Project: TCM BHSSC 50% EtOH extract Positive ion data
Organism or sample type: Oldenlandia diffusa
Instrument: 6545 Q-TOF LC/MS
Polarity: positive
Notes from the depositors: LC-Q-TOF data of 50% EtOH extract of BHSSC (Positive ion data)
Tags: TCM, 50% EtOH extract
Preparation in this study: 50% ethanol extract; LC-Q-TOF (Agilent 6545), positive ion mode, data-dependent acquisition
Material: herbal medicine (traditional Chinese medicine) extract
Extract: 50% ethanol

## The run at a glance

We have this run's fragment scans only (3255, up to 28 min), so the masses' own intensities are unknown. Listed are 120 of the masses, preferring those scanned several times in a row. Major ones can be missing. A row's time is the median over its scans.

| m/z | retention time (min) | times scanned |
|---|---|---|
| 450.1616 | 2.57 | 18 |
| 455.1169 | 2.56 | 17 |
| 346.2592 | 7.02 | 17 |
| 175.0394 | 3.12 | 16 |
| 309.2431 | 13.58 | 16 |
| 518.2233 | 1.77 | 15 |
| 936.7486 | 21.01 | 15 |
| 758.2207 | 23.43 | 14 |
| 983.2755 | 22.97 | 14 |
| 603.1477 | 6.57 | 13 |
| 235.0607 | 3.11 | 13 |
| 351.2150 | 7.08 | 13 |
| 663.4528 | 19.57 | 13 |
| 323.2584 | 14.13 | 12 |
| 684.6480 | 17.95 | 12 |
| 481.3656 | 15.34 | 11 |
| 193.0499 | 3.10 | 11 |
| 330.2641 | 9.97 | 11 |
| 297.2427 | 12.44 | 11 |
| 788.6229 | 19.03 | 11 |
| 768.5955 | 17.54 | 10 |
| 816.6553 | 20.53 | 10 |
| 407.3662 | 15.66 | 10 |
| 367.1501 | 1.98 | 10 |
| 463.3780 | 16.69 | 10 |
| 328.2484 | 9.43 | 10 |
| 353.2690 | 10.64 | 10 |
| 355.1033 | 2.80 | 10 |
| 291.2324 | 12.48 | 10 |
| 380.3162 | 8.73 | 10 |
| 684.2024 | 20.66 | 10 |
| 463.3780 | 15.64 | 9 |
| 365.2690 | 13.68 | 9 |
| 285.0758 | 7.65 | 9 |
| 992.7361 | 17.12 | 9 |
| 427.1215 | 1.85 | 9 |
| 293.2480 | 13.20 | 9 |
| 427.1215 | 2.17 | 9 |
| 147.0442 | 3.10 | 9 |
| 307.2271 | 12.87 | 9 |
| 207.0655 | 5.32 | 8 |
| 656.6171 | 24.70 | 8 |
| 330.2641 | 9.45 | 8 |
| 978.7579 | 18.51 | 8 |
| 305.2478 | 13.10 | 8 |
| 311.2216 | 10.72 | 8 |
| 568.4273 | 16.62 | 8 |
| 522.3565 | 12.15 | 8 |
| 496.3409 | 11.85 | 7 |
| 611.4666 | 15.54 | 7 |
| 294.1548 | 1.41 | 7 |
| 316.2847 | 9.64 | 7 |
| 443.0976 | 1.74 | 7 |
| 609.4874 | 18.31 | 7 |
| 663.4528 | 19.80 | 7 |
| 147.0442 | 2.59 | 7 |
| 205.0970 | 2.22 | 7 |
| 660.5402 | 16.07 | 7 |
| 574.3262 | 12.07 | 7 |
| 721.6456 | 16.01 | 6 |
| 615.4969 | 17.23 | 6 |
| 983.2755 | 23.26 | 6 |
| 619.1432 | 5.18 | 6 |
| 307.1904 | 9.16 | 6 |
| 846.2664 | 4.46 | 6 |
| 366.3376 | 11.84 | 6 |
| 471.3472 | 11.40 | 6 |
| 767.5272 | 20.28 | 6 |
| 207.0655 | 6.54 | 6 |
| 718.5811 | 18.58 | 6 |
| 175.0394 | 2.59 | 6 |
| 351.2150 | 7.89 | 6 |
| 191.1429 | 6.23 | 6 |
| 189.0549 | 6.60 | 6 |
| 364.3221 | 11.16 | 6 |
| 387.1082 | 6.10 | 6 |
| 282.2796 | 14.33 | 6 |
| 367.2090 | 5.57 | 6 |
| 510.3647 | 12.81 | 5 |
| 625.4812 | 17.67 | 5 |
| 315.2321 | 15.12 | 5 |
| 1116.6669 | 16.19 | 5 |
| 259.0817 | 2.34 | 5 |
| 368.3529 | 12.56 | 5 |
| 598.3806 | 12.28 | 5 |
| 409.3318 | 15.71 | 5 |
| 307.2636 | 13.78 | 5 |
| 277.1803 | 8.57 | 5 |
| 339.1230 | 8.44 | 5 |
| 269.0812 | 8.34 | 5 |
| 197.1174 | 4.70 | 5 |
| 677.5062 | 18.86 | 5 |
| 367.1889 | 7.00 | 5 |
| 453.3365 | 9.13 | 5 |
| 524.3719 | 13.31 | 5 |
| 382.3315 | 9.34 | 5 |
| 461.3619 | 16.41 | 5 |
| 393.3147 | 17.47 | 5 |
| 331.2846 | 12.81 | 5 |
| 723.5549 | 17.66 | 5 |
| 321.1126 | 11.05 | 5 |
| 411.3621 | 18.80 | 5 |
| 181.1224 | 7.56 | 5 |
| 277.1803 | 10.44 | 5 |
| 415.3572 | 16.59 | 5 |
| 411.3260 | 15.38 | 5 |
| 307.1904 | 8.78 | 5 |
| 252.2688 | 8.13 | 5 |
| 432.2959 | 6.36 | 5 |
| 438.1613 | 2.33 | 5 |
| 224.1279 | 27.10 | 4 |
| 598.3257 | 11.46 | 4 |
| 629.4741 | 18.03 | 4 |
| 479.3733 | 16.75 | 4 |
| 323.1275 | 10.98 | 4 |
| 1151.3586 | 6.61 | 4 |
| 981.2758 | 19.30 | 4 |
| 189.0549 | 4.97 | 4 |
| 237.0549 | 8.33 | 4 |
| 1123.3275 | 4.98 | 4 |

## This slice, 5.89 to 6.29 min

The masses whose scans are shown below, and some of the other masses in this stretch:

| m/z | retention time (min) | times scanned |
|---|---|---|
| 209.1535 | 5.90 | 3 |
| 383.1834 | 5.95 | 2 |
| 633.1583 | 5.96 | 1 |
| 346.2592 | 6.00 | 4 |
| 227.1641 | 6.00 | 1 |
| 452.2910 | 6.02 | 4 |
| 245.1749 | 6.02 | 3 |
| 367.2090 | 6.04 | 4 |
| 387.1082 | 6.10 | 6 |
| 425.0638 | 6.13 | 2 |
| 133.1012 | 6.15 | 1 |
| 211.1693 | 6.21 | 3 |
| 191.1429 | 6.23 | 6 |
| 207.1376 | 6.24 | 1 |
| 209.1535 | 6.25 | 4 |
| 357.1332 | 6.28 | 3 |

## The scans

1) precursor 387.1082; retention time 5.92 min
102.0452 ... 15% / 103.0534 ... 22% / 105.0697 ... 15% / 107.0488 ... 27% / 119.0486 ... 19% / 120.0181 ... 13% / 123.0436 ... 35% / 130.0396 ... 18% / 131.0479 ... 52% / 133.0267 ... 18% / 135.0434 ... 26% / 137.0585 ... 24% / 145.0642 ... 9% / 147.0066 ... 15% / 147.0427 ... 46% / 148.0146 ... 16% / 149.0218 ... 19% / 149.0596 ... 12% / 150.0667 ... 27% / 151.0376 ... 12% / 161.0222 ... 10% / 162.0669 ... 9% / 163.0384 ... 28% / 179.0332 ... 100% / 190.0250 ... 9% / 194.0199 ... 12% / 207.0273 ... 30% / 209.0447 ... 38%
C20H19O8+; most likely C20H18O8 as [M+H]+. No structure assigned. Likely class: Coumarinolignans.
Fragment ions:
209.0447 C10H9O5+
207.0273 C10H7O5+
194.0199 C9H6O5+•
179.0332 C9H7O4+
163.0384 C9H7O3+
161.0222 C9H5O3+
151.0376 C8H7O3+
150.0667 C9H10O2+•
149.0596 C9H9O2+
149.0218 C8H5O3+
147.0427 C9H7O2+
145.0642 C10H9O+
137.0585 C8H9O2+
135.0434 C8H7O2+
131.0479 C9H7O+
123.0436 C7H7O2+
119.0486 C8H7O+
107.0488 C7H7O+
105.0697 C8H9+
103.0534 C8H7+
102.0452 C8H6+•

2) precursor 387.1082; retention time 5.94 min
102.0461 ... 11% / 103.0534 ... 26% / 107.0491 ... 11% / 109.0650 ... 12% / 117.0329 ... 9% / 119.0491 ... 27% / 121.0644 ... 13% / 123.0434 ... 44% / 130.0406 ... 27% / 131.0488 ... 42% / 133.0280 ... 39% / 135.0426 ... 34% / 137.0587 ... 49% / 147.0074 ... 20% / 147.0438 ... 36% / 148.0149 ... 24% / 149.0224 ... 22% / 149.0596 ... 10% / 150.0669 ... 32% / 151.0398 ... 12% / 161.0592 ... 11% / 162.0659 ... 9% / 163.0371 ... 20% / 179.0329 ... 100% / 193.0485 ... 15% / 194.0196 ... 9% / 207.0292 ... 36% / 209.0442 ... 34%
C20H19O8+; most likely C20H18O8 as [M+H]+. No structure assigned. A better scan would help confirm this.
Fragment ions:
209.0442 C10H9O5+
207.0292 C10H7O5+
193.0485 C10H9O4+
179.0329 C9H7O4+
161.0592 C10H9O2+
150.0669 C9H10O2+•
149.0596 C9H9O2+
149.0224 C8H5O3+
147.0438 C9H7O2+
137.0587 C8H9O2+
135.0426 C8H7O2+
133.0280 C8H5O2+
131.0488 C9H7O+
130.0406 C9H6O+•
123.0434 C7H7O2+
121.0644 C8H9O+
119.0491 C8H7O+
117.0329 C8H5O+
109.0650 C7H9O+
107.0491 C7H7O+
103.0534 C8H7+
102.0461 C8H6+•

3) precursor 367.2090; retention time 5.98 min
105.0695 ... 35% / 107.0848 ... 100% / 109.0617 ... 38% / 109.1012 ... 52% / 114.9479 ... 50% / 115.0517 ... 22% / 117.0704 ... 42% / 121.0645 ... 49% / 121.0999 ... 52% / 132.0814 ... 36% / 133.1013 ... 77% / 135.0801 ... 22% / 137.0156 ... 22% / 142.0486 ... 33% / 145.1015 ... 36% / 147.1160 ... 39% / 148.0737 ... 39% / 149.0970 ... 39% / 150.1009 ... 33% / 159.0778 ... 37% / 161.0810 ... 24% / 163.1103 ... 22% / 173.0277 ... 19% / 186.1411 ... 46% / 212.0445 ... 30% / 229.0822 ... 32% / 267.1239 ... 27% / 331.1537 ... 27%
Ion formula probably C18H32NaO6+.
Fragment ions:
163.1103 C11H15O+
161.0810 C7H13O4+
159.0778 C9H12NaO+
147.1160 C11H15+
145.1015 C11H13+
135.0801 C9H11O+
121.0645 C8H9O+
117.0704 C9H9+
109.1012 C8H13+
109.0617 C5H10NaO+
107.0848 C8H11+
105.0695 C8H9+

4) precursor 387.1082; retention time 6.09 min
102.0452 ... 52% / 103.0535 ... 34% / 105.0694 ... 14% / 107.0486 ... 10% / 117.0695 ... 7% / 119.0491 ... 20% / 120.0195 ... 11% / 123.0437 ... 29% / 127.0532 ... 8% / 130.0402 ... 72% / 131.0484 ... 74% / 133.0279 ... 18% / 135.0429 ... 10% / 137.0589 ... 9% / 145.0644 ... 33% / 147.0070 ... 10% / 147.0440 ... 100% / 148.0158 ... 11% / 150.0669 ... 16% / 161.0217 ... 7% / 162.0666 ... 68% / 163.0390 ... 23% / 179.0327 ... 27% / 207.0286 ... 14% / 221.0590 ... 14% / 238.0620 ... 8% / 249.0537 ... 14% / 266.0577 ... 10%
C20H19O8+; most likely C20H18O8 as [M+H]+. No structure assigned.
Fragment ions:
249.0537 C16H9O3+
221.0590 C15H9O2+
207.0286 C10H7O5+
179.0327 C9H7O4+
163.0390 C9H7O3+
162.0666 C10H10O2+•
150.0669 C9H10O2+•
147.0440 C9H7O2+
145.0644 C10H9O+
137.0589 C8H9O2+
135.0429 C8H7O2+
133.0279 C8H5O2+
131.0484 C9H7O+
130.0402 C9H6O+•
127.0532 C10H7+
123.0437 C7H7O2+
120.0195 C7H4O2+•
119.0491 C8H7O+
117.0695 C9H9+
107.0486 C7H7O+
105.0694 C8H9+
103.0535 C8H7+
102.0452 C8H6+•

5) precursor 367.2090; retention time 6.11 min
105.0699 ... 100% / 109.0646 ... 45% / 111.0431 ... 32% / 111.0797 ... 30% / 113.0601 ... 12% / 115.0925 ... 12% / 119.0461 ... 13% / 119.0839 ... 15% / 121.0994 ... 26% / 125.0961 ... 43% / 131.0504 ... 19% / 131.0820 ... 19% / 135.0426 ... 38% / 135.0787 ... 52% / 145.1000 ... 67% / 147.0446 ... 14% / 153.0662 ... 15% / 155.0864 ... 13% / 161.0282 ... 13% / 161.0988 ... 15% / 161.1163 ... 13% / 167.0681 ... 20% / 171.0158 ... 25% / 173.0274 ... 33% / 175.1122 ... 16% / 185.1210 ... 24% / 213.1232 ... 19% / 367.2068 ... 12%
Ion formula probably C18H32NaO6+. A better scan would help confirm this.
Fragment ions:
367.2068 C18H32NaO6+ (precursor)
175.1122 C12H15O+
167.0681 C7H12NaO3+
161.1163 C8H17O3+
145.1000 C11H13+
125.0961 C8H13O+
119.0461 C6H8NaO+
113.0601 C6H9O2+
111.0797 C7H11O+
111.0431 C6H7O2+
109.0646 C7H9O+
105.0699 C8H9+

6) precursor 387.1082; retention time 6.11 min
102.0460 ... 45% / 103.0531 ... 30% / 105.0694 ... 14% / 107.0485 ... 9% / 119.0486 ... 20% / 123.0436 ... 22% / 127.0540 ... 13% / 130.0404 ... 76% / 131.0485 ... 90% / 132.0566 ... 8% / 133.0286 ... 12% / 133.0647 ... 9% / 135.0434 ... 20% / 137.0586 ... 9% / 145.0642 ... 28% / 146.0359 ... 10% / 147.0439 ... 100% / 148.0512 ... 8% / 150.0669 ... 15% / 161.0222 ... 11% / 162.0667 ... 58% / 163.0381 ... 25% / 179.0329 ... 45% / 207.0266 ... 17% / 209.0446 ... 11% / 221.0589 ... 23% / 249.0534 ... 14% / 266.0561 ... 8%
C20H19O8+; most likely C20H18O8 as [M+H]+. No structure assigned.
Fragment ions:
249.0534 C16H9O3+
221.0589 C15H9O2+
209.0446 C10H9O5+
179.0329 C9H7O4+
163.0381 C9H7O3+
162.0667 C10H10O2+•
161.0222 C9H5O3+
150.0669 C9H10O2+•
147.0439 C9H7O2+
146.0359 C9H6O2+•
145.0642 C10H9O+
137.0586 C8H9O2+
135.0434 C8H7O2+
133.0647 C9H9O+
133.0286 C8H5O2+
131.0485 C9H7O+
130.0404 C9H6O+•
127.0540 C10H7+
123.0436 C7H7O2+
119.0486 C8H7O+
107.0485 C7H7O+
105.0694 C8H9+
103.0531 C8H7+
102.0460 C8H6+•

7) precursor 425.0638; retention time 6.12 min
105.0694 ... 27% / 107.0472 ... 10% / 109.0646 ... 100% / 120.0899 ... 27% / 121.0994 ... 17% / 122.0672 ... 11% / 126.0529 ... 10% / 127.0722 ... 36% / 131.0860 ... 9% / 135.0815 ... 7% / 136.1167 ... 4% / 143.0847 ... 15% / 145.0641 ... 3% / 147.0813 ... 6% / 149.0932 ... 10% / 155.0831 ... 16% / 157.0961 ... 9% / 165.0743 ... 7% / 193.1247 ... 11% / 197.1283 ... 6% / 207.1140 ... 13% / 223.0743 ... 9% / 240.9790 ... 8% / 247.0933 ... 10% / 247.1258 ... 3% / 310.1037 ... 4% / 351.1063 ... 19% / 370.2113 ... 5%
Elutes with scan 1, and the two masses fit one molecule, C20H18O8, as [M+H]+ there and [M+K]+ here. That would make the ion C20H18KO8+.

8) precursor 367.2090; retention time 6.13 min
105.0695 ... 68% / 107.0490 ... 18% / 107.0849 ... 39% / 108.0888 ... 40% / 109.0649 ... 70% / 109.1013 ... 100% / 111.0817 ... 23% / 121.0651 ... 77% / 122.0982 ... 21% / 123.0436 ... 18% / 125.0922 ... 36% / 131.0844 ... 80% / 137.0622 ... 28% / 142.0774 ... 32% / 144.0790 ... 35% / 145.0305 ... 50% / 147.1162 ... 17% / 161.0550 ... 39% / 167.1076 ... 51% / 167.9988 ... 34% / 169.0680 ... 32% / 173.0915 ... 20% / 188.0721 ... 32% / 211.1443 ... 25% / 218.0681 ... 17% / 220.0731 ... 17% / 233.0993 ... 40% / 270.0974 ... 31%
Ion formula probably C18H32NaO6+. A better scan would help confirm this.
Fragment ions:
233.0993 C8H18NaO6+
147.1162 C11H15+
142.0774 C11H10+•
131.0844 C10H11+
123.0436 C7H7O2+
121.0651 C8H9O+
109.1013 C8H13+
109.0649 C7H9O+
107.0849 C8H11+
107.0490 C7H7O+
105.0695 C8H9+

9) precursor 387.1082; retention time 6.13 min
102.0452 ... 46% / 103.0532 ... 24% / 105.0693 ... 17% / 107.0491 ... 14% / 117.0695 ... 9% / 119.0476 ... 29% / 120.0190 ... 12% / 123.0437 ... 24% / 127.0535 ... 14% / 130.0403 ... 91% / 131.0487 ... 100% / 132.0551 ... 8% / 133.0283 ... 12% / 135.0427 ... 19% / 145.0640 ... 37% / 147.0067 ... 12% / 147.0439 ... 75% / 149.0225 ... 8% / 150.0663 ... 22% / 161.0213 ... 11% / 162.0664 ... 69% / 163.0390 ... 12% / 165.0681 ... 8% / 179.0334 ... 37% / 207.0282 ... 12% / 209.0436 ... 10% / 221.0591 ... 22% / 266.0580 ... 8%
C20H19O8+; most likely C20H18O8 as [M+H]+. No structure assigned. Likely class: Coumarinolignans.
Fragment ions:
221.0591 C15H9O2+
209.0436 C10H9O5+
207.0282 C10H7O5+
179.0334 C9H7O4+
163.0390 C9H7O3+
162.0664 C10H10O2+•
150.0663 C9H10O2+•
149.0225 C8H5O3+
147.0439 C9H7O2+
145.0640 C10H9O+
135.0427 C8H7O2+
133.0283 C8H5O2+
131.0487 C9H7O+
130.0403 C9H6O+•
127.0535 C10H7+
123.0437 C7H7O2+
117.0695 C9H9+
107.0491 C7H7O+
105.0693 C8H9+
103.0532 C8H7+
102.0452 C8H6+•

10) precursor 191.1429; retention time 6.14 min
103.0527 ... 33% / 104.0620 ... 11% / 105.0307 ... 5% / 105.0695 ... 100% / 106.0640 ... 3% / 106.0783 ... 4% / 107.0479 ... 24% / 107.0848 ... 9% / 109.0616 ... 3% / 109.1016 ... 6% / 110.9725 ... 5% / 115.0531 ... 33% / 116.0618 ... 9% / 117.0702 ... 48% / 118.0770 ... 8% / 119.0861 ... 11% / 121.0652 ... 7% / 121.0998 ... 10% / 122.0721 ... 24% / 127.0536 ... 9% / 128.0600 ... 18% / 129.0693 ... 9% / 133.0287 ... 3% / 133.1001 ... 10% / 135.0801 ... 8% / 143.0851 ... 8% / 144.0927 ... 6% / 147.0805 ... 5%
C13H19O+; most likely C13H18O as [M+H]+. No structure assigned.
Fragment ions:
147.0805 C10H11O+ (loss of C3H8)
143.0851 C11H11+
135.0801 C9H11O+ (loss of C4H8)
129.0693 C10H9+
122.0721 C8H10O+•
121.0652 C8H9O+ (loss of C5H10)
119.0861 C9H11+ (loss of C4H8O)
117.0702 C9H9+ (loss of C4H10O)
109.1016 C8H13+ (loss of C5H6O)
107.0848 C8H11+ (loss of C5H8O)
107.0479 C7H7O+ (loss of C6H12)
105.0695 C8H9+ (loss of C5H10O)
104.0620 C8H8+•

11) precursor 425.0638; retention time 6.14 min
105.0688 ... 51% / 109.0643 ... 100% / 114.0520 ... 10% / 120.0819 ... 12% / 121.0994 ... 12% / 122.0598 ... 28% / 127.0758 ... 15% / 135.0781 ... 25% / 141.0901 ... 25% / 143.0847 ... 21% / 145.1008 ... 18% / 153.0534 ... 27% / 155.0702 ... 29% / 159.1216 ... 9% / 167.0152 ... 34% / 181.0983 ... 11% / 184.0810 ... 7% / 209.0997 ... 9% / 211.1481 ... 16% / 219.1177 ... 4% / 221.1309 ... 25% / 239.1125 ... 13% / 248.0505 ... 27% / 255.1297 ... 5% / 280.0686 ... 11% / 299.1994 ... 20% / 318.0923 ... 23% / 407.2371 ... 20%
This mass peaks at the same time as that of scan 1, and the two masses fit one molecule, C20H18O8, as [M+H]+ there and [M+K]+ here. Going by this scan only: By mass alone: 155.0702 C8H11O3+, 145.1008 C11H13+, 143.0847 C11H11+, 127.0758 C7H11O2+, 122.0598 C7H8NO+, 105.0688 C8H9+.

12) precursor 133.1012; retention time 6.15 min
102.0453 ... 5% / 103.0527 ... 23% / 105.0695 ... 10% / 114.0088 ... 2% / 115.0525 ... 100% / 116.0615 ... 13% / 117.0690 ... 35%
Ion formula C10H13+; adduct and structure open. Some main peaks are unassigned, so the spectrum may be mixed.

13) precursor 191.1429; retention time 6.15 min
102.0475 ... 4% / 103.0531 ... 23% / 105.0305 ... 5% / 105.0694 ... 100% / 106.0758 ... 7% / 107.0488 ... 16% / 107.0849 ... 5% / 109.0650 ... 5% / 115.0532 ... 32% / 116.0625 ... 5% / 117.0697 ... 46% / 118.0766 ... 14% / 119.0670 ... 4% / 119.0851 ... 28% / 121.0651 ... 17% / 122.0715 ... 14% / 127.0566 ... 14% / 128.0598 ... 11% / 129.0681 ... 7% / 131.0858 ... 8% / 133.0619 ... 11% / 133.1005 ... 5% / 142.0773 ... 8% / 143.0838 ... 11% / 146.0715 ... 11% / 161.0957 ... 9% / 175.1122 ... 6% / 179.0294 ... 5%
C13H19O+; most likely C13H18O as [M+H]+. No structure assigned.
Fragment ions:
175.1122 C12H15O+ (loss of CH4)
161.0957 C11H13O+ (loss of C2H6)
131.0858 C10H11+ (loss of C3H8O)
122.0715 C8H10O+•
121.0651 C8H9O+ (loss of C5H10)
119.0851 C9H11+ (loss of C4H8O)
118.0766 C9H10+•
117.0697 C9H9+ (loss of C4H10O)
109.0650 C7H9O+ (loss of C6H10)
107.0849 C8H11+ (loss of C5H8O)
107.0488 C7H7O+ (loss of C6H12)
105.0694 C8H9+ (loss of C5H10O)
103.0531 C8H7+ (loss of C5H12O)

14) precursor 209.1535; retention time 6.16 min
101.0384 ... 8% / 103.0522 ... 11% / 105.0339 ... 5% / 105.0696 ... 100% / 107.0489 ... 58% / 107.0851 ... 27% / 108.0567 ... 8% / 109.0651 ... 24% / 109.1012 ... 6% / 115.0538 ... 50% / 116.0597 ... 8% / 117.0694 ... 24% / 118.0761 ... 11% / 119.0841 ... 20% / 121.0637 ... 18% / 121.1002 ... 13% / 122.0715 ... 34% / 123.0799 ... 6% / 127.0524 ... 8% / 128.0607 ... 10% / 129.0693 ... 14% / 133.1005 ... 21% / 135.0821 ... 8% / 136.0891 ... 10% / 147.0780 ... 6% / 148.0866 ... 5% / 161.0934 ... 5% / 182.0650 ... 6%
C13H21O2+; most likely C13H20O2 as [M+H]+. No structure assigned.
Fragment ions:
129.0693 C10H9+
123.0799 C8H11O+ (loss of C5H10O)
122.0715 C8H10O+•
121.0637 C8H9O+ (loss of C5H12O)
119.0841 C9H11+ (loss of C4H10O2)
109.1012 C8H13+
109.0651 C7H9O+
107.0851 C8H11+
107.0489 C7H7O+
105.0696 C8H9+
105.0339 C7H5O+
101.0384 C8H5+

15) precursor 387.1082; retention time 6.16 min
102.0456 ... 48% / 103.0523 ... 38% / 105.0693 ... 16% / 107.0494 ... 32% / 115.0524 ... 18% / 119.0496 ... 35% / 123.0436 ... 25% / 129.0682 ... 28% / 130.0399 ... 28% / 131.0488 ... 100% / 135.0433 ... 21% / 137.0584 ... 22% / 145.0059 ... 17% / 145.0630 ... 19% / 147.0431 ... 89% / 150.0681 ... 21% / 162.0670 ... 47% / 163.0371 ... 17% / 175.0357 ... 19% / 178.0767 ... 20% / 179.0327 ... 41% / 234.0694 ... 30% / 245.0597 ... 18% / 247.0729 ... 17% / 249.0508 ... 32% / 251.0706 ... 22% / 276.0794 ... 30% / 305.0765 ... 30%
Likely Cleomiscosin A, COc1cc(C2Oc3c(OC)cc4ccc(=O)oc4c3OC2CO)ccc1O or a close isomer (C20H18O8, [M+H]+).
Fragment ions:
251.0706 C16H11O3+
245.0597 C17H9O2+
179.0327 C9H7O4+
178.0767 C14H10+•
162.0670 C10H10O2+•
147.0431 C9H7O2+
137.0584 C8H9O2+
135.0433 C8H7O2+
131.0488 C9H7O+
130.0399 C9H6O+•
123.0436 C7H7O2+
119.0496 C8H7O+
107.0494 C7H7O+
105.0693 C8H9+
102.0456 C8H6+•
Candidates for C20H18O8 [M+H]+, with the chance of each:
21% Cleomiscosin A, COc1cc(C2Oc3c(OC)cc4ccc(=O)oc4c3OC2CO)ccc1O
12% Cleomiscosin B, COc1cc(C2Oc3c(c(OC)cc4ccc(=O)oc34)OC2CO)ccc1O
7% COc1ccc(C2Oc3c(OC)cc4ccc(=O)oc4c3OC2CO)cc1O
60% not listed

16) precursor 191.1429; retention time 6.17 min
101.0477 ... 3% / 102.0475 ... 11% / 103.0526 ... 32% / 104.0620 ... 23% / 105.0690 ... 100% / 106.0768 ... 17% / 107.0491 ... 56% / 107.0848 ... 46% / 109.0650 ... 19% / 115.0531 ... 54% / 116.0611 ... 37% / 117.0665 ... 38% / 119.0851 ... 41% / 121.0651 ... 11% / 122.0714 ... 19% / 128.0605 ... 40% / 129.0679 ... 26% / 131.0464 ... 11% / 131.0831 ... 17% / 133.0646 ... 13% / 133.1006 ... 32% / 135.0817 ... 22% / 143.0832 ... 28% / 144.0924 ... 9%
C13H19O+; most likely C13H18O as [M+H]+. No structure assigned.
Fragment ions:
133.0646 C9H9O+ (loss of C4H10)
122.0714 C8H10O+•
121.0651 C8H9O+ (loss of C5H10)
119.0851 C9H11+ (loss of C4H8O)
116.0611 C9H8+•
109.0650 C7H9O+ (loss of C6H10)
107.0848 C8H11+ (loss of C5H8O)
107.0491 C7H7O+ (loss of C6H12)
106.0768 C8H10+•
105.0690 C8H9+ (loss of C5H10O)
104.0620 C8H8+•

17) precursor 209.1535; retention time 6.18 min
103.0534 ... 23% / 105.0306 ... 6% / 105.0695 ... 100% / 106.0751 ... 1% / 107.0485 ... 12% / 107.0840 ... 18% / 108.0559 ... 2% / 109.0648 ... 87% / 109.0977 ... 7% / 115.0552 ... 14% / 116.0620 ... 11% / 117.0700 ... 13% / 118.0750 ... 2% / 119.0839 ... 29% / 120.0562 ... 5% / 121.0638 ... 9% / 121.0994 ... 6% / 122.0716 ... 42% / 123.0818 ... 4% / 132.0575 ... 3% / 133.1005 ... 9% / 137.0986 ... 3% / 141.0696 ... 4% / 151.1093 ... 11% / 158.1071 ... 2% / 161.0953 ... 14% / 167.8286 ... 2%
C13H21O2+; most likely C13H20O2 as [M+H]+. No structure assigned.
Fragment ions:
161.0953 C11H13O+
122.0716 C8H10O+•
121.0638 C8H9O+ (loss of C5H12O)
109.0648 C7H9O+
107.0485 C7H7O+
105.0695 C8H9+
103.0534 C8H7+

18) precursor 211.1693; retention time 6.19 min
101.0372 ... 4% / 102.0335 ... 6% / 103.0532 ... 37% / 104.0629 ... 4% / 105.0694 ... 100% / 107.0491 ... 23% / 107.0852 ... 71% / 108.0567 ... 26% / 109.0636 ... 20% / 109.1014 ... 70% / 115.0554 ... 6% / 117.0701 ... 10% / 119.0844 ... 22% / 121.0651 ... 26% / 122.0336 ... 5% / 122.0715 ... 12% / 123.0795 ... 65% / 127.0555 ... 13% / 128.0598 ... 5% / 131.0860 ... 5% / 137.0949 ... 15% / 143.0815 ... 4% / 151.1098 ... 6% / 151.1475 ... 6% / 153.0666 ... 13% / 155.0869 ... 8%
C13H23O2+; most likely C13H22O2 as [M+H]+. No structure assigned.
Fragment ions:
151.1475 C11H19+ (loss of C2H4O2)
137.0949 C9H13O+ (loss of C4H10O)
131.0860 C10H11+
123.0795 C8H11O+ (loss of C5H12O)
122.0715 C8H10O+•
109.1014 C8H13+
109.0636 C7H9O+
108.0567 C7H8O+•
107.0852 C8H11+
107.0491 C7H7O+
105.0694 C8H9+
103.0532 C8H7+

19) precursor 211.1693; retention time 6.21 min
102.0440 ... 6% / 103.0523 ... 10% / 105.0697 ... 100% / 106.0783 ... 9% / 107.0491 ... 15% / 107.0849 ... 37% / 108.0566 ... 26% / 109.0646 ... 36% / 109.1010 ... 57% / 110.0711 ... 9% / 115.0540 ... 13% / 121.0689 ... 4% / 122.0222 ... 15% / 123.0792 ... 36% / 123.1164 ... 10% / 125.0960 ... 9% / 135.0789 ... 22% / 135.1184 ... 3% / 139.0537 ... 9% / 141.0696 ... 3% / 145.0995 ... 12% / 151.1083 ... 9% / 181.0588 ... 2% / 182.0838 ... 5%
Ion formula C13H23O2+; adduct and structure open.
Fragment ions:
125.0960 C8H13O+ (loss of C5H10O)
123.1164 C9H15+ (loss of C4H8O2)
123.0792 C8H11O+ (loss of C5H12O)
109.1010 C8H13+
109.0646 C7H9O+
108.0566 C7H8O+•
107.0849 C8H11+
107.0491 C7H7O+
105.0697 C8H9+

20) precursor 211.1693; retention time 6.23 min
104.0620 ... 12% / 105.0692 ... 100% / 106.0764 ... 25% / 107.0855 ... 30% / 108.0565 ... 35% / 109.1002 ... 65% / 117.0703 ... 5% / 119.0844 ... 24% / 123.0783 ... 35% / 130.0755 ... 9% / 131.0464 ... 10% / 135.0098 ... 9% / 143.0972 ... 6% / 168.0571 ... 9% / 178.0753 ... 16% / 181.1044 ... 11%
Ion formula C13H23O2+; adduct and structure open.
Fragment ions:
109.1002 C8H13+
108.0565 C7H8O+•
107.0855 C8H11+
106.0764 C8H10+•
105.0692 C8H9+
104.0620 C8H8+•
Candidates for C13H22O2 [M+H]+, with the chance of each:
17% 4-(3-hydroxybutyl)-3,5,5-trimethylcyclohex-2-en-1-one, CC1=CC(=O)CC(C)(C)C1CCC(C)O
6% Octahydro-2,5,5,8a-tetramethyl-7H-1-benzopyran-7-one, CC1CCC2C(C)(C)CC(=O)CC2(C)O1
5% Allyl cyclohexanebutyrate, C=CCOC(=O)CCCC1CCCCC1
72% not listed

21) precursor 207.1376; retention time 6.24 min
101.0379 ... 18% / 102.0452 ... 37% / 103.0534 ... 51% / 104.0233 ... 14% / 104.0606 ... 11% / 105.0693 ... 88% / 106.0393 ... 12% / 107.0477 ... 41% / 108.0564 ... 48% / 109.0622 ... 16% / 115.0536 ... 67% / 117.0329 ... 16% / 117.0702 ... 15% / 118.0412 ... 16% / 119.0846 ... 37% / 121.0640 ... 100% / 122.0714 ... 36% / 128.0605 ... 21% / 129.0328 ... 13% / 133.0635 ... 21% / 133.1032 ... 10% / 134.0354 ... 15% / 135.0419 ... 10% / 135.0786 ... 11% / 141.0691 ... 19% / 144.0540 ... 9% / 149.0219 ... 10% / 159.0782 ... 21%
Ion formula C13H19O2+; adduct and structure open.
Fragment ions:
141.0691 C11H9+
133.0635 C9H9O+ (loss of C4H10O)
122.0714 C8H10O+•
121.0640 C8H9O+ (loss of C5H10O)
119.0846 C9H11+ (loss of C4H8O2)
118.0412 C8H6O+•
117.0702 C9H9+ (loss of C4H10O2)
108.0564 C7H8O+•
105.0693 C8H9+
103.0534 C8H7+
102.0452 C8H6+•
101.0379 C8H5+

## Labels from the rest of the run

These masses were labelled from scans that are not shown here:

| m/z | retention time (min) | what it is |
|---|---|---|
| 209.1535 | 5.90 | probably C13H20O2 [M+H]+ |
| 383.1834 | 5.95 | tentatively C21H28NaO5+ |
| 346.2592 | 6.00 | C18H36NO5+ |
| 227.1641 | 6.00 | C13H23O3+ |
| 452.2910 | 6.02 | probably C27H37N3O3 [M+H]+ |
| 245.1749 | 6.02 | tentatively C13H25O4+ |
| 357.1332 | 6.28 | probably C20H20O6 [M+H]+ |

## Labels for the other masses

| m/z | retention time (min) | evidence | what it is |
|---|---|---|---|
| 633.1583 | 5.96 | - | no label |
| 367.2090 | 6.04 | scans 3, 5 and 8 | tentatively C18H32NaO6+ |
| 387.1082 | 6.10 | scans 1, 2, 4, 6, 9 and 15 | likely Cleomiscosin A or an isomer, C20H18O8 [M+H]+ |
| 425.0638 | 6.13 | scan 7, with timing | probably [M+K]+ of the molecule that gives 387.1082 (likely Cleomiscosin A or an isomer) |
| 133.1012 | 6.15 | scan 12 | probably C10H13+ (the spectrum may be mixed) |
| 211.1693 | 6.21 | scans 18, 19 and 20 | probably C13H22O2 [M+H]+ |
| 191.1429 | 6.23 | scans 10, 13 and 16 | probably C13H18O [M+H]+ |
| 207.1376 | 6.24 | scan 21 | C13H19O2+ |
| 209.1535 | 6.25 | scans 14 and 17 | probably C13H20O2 [M+H]+ |

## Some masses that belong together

- At 6.10 min, 2 masses probably come from one molecule, likely Cleomiscosin A or an isomer (C20H18O8): 387.1082 [M+H]+ and 425.0638 [M+K]+.